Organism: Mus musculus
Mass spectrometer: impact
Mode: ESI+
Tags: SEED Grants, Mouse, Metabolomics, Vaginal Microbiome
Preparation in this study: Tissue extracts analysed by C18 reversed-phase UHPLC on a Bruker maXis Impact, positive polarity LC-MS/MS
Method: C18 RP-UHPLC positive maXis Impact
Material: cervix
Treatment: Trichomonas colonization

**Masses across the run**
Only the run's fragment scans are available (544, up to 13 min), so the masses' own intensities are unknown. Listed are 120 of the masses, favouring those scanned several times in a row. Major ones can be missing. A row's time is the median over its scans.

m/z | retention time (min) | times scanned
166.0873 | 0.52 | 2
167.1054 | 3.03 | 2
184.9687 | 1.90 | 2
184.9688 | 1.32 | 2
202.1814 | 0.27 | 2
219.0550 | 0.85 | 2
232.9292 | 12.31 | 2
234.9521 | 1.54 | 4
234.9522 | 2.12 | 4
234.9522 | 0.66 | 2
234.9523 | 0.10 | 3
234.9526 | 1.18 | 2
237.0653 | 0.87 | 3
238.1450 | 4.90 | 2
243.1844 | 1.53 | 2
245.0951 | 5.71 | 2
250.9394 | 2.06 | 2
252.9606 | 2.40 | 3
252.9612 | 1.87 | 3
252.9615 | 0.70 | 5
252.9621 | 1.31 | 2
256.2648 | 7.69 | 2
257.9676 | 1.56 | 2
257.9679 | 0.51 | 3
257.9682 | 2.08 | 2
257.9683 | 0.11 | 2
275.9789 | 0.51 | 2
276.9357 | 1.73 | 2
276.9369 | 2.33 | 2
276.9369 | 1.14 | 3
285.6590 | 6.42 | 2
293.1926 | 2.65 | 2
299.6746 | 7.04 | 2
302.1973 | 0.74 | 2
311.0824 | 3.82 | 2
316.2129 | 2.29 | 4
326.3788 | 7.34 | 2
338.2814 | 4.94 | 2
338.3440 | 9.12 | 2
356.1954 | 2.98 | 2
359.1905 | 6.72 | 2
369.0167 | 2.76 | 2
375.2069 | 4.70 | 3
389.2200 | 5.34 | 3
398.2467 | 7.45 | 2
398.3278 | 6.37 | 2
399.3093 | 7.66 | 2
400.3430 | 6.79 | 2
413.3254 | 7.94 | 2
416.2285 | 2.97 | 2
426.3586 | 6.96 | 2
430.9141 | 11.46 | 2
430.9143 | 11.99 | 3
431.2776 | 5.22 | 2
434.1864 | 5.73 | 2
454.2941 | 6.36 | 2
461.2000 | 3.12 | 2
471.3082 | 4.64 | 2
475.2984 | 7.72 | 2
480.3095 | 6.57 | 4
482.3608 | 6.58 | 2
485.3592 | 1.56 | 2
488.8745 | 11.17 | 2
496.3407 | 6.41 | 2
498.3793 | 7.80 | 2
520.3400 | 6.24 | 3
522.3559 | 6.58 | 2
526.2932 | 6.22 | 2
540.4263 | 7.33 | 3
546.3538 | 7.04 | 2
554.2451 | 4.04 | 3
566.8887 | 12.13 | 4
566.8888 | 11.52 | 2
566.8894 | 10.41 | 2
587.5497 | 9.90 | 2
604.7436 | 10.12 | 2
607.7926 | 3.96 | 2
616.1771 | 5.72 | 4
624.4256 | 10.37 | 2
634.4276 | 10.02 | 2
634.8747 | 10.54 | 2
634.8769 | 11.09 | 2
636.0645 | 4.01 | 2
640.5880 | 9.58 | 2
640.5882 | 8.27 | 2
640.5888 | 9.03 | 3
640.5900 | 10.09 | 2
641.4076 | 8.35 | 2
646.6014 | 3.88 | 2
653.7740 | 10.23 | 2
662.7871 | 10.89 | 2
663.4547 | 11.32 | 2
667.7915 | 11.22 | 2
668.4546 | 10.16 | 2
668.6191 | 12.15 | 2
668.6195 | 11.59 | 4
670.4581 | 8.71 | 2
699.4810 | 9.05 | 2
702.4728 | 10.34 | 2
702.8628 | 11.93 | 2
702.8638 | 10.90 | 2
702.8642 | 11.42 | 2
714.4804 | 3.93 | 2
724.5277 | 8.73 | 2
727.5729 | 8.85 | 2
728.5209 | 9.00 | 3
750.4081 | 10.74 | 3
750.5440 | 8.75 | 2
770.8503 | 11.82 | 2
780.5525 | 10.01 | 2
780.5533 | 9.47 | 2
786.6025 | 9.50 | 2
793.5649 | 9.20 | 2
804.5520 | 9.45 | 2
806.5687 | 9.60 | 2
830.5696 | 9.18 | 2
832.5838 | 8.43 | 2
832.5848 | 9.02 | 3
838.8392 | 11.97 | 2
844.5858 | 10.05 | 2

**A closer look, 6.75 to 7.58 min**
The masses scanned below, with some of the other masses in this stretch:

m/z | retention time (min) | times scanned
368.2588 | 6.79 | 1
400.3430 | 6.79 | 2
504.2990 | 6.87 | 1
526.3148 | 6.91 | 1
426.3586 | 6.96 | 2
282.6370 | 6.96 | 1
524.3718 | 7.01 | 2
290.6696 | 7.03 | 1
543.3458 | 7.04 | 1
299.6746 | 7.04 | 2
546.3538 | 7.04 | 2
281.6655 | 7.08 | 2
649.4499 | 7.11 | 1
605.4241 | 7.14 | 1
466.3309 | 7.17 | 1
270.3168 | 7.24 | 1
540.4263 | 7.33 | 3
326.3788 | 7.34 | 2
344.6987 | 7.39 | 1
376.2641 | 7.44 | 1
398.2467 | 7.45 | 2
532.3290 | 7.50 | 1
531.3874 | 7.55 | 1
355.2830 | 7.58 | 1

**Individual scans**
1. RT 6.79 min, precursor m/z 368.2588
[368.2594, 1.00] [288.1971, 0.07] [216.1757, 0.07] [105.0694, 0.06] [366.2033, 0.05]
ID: Tentative composition C24H34NO2+.
Peaks: 368.2594: C24H34NO2+ (precursor); 288.1971: C18H26NO2+ (C6H8 lost); 216.1757: C15H22N+; 105.0694: C8H9+
Possible structures for C24H33NO2 [M+H]+ (probability): COc1ccc(C2(CCNC(C)c3ccccc3)CCOC(C)(C)C2)cc1 12%; something else 88%

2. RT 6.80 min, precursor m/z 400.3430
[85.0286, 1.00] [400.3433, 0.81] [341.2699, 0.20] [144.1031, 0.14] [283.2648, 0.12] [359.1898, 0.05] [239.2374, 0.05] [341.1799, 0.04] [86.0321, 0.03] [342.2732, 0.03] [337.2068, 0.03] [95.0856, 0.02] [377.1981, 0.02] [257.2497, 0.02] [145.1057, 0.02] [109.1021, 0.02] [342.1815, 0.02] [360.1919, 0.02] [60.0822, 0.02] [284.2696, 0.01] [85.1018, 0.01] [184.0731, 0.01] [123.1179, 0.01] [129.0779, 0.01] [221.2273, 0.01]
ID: Lipid: CAR 16:0 (C23H45NO4, [M+H]+).
Peaks: 400.3433: C23H46NO4+ (precursor); 341.2699: C20H37O4+ (C3H9N lost); 283.2648: C18H35O2+; 239.2374: C16H31O+; 144.1031: C7H14NO2+; 85.0286: C4H5O2+

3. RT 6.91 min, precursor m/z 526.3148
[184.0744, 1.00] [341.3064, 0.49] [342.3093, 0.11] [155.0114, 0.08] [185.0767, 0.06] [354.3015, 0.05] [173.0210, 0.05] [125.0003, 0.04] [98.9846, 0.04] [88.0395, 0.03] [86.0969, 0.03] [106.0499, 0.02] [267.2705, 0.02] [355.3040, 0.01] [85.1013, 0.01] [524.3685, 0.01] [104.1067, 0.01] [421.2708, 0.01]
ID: A weak lead: LPS 18:0, C24H48NO9P, [M+H]+.
Peaks: 354.3015: C21H40NO3+; 341.3064: C21H41O3+; 184.0744: C5H15NO4P+; 173.0210: C3H10O6P+; 155.0114: C3H8O5P+; 125.0003: C2H6O4P+

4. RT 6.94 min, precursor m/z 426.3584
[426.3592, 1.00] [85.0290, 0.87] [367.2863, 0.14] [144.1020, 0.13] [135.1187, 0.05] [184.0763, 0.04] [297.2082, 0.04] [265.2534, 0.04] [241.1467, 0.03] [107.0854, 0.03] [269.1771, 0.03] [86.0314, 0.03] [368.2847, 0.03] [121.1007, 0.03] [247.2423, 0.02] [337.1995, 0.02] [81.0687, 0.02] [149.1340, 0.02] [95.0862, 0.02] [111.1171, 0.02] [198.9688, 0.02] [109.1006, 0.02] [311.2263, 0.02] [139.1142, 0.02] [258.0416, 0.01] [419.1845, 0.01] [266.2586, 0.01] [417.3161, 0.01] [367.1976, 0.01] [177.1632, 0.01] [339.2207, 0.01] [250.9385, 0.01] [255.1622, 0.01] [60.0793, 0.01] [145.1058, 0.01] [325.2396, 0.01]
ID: [M+H]+ of CAR 18:1, C25H47NO4 (rule-based lipid annotation).
Peaks: 426.3592: C25H48NO4+ (precursor); 367.2863: C22H39O4+ (C3H9N lost); 297.2082: C17H29O4+; 265.2534: C18H33O+; 144.1020: C7H14NO2+; 135.1187: C10H15+; 85.0290: C4H5O2+

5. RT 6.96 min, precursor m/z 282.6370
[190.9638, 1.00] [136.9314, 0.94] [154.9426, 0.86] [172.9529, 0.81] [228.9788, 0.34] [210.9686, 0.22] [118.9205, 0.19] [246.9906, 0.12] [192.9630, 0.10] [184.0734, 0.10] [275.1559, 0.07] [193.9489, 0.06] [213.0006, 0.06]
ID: Reads as inorganic or metal-containing ion.

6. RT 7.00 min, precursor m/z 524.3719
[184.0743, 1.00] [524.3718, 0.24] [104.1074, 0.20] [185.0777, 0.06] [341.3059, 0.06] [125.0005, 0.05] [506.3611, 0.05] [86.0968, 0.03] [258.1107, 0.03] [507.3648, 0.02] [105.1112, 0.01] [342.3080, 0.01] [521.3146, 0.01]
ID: LPC 18:0, C26H54NO7P, [M+H]+; lysophosphatidylcholine by its class-specific fragments.
Peaks: 524.3718: C26H55NO7P+ (precursor); 506.3611: C26H53NO6P+ (H2O lost); 341.3059: C21H41O3+; 184.0743: C5H15NO4P+; 125.0005: C2H6O4P+; 104.1074: C5H14NO+

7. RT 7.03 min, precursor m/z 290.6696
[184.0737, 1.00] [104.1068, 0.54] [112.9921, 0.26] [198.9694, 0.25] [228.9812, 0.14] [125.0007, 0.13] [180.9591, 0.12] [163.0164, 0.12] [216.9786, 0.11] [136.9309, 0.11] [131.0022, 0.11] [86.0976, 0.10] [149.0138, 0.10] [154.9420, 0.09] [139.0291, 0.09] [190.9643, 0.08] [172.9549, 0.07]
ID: Fragments with one fitting formula: 86.0976 C5H12N+. No formula scored well. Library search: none.

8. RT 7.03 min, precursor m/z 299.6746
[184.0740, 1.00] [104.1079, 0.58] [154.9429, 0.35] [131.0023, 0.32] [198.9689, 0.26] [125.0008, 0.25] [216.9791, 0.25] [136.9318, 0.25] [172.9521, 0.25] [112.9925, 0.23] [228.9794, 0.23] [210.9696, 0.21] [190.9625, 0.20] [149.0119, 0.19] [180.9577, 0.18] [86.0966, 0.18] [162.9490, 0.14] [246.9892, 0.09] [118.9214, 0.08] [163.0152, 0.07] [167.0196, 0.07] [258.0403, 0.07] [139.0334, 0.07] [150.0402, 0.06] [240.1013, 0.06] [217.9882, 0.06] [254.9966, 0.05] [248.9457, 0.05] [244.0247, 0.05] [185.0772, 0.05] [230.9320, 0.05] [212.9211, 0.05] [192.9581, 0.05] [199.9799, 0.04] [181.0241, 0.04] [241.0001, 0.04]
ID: Fragments with one fitting formula: 86.0966 C5H12N+. No formula scored well. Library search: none.

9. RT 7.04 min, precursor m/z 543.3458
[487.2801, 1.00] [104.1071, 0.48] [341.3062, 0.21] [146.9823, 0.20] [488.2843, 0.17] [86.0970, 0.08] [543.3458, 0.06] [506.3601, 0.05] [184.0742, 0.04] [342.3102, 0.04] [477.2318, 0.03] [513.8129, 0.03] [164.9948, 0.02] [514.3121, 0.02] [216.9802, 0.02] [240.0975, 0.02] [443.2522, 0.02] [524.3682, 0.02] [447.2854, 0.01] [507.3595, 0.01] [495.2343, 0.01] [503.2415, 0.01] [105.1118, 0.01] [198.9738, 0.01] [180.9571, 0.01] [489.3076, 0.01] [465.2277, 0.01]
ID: A weak lead: LPS 18:0, C24H48NO9P, [M+NH4]+. This ion alone may not settle the call.
Peaks: 543.3458: C24H52N2O9P+ (precursor); 487.2801: C20H44N2O9P+ (C4H8 lost); 341.3062: C21H41O3+; 184.0742: C5H15NO4P+; 104.1071: C5H14NO+; 86.0970: C5H12N+

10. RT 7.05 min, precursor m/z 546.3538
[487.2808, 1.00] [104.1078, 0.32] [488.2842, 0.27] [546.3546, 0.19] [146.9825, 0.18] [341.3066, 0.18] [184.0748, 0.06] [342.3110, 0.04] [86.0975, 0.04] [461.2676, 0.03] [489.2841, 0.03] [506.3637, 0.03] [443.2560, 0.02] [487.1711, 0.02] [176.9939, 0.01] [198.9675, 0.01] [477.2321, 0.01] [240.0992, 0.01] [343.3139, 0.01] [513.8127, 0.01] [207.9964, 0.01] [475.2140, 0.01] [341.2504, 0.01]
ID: Appears at about the same time as scan 6, and together they fit one molecule, C26H54NO7P, as [M+H]+ there and [M+Na]+ here. C26H54NO7P, seen as [M+Na]+: LPC 18:0.
Peaks: 546.3546: C26H54NNaO7P+ (precursor); 487.2808: C23H45NaO7P+ (C3H9N lost); 341.3066: C21H41O3+; 146.9825: C2H5NaO4P+; 104.1078: C5H14NO+; 86.0975: C5H12N+

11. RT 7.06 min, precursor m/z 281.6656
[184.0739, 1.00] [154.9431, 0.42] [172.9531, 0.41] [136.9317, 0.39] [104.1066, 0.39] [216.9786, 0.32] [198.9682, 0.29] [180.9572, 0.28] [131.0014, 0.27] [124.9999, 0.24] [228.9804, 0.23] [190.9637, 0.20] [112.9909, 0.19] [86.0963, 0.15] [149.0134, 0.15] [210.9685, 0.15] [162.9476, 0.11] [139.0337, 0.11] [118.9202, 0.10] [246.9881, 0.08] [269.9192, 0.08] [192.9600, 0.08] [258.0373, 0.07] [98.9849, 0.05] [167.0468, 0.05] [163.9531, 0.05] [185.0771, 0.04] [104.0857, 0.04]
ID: No formula scored well. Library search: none.

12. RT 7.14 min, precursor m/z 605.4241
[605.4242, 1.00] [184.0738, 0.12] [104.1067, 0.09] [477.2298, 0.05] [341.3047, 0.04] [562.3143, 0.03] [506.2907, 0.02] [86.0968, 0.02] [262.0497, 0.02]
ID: Fragments with one fitting formula: 104.1067 C5H14NO+, 86.0968 C5H12N+. No formula scored well. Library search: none.

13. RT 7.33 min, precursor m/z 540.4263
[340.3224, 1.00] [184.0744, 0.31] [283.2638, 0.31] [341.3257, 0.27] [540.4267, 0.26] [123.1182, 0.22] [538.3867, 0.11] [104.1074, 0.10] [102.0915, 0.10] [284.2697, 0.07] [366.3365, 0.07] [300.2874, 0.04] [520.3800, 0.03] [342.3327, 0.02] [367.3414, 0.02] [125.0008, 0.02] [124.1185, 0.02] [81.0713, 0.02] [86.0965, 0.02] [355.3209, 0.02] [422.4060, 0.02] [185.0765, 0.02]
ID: Fragments with one fitting formula: 123.1182 C9H15+, 104.1074 C5H14NO+. No formula scored well. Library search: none.

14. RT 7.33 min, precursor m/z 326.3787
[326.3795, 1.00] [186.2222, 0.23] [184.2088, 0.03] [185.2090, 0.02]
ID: Likely Didecyl-dimethylammonium, CCCCCCCCCC[N+](C)(C)CCCCCCCCCC or a close isomer (C22H48N, [M]+).
Peaks: 326.3795: C22H48N+ (precursor); 186.2222: C12H28N+

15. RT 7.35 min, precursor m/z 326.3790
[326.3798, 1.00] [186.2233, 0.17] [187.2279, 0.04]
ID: Didecyl-dimethylammonium, CCCCCCCCCC[N+](C)(C)CCCCCCCCCC or a close isomer (C22H48N, [M]+).
Peaks: 326.3798: C22H48N+ (precursor); 186.2233: C12H28N+

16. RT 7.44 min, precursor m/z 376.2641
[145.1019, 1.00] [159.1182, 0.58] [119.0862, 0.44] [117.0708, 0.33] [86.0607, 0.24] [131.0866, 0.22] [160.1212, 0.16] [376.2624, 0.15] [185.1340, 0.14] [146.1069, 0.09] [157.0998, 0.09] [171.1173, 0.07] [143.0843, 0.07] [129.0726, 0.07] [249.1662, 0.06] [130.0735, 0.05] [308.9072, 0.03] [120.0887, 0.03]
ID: Ion C26H34NO+, likely [M+H]+ of C26H33NO; structure open.
Peaks: 376.2624: C26H34NO+ (precursor); 249.1662: C19H21+; 185.1340: C14H17+; 171.1173: C13H15+; 159.1182: C12H15+; 145.1019: C11H13+; 131.0866: C10H11+; 119.0862: C9H11+; 117.0708: C9H9+; 86.0607: C4H8NO+

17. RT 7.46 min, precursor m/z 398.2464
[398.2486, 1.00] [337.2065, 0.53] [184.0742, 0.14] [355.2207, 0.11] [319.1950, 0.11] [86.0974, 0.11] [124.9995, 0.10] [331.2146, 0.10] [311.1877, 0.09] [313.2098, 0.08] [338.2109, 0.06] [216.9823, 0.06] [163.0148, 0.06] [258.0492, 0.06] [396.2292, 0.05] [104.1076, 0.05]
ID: Appears at about the same time as scan 16, and the two masses fit one molecule, C26H33NO, as [M+H]+ there and [M+Na]+ here. The ion is then C26H33NNaO+.

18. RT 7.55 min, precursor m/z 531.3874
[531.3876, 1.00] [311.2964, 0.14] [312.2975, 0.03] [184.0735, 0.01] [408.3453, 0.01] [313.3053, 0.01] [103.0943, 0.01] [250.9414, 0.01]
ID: Ion C27H56NaO8+, likely [M+Na]+ of C27H56O8; structure open. This ion alone may not settle the call.
Peaks: 531.3876: C27H56NaO8+ (precursor); 311.2964: C20H39O2+

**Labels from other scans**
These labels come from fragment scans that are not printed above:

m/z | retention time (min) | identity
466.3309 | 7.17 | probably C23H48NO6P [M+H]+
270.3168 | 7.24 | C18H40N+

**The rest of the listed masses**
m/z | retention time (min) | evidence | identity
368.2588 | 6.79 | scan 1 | tentatively C24H34NO2+
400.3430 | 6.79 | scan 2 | CAR 16:0, C23H45NO4 [M+H]+
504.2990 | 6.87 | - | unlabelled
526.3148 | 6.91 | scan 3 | tentatively LPS 18:0, C24H48NO9P [M+H]+
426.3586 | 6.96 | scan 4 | CAR 18:1, C25H47NO4 [M+H]+
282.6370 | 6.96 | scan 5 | probably an inorganic or metal-containing ion
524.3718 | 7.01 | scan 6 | LPC 18:0, C26H54NO7P [M+H]+
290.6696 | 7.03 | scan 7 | unlabelled
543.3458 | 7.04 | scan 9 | tentatively LPS 18:0, C24H48NO9P [M+NH4]+
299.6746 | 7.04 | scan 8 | unlabelled
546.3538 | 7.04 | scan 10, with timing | probably [M+Na]+ of the molecule that gives 524.3718 (LPC 18:0)
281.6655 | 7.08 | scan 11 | unlabelled
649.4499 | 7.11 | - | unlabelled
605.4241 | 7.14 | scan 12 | unlabelled
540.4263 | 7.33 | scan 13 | unlabelled
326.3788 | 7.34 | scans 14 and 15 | likely Didecyl-dimethylammonium or an isomer, C22H48N [M]+, usually a lab contaminant
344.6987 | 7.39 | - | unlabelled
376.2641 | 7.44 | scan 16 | probably C26H33NO [M+H]+
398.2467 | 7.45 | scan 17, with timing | probably [M+Na]+ of the molecule that gives 376.2641 (C26H33NO)
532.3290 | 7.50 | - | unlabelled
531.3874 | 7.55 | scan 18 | probably C27H56O8 [M+Na]+
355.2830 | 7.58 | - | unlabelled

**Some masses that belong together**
- At 7.01 min, 2 masses probably come from one molecule, LPC 18:0 (C26H54NO7P): 524.3718 [M+H]+ and 546.3538 [M+Na]+.
- At 7.44 min, 2 masses probably come from one molecule, C26H33NO: 376.2641 [M+H]+ and 398.2467 [M+Na]+.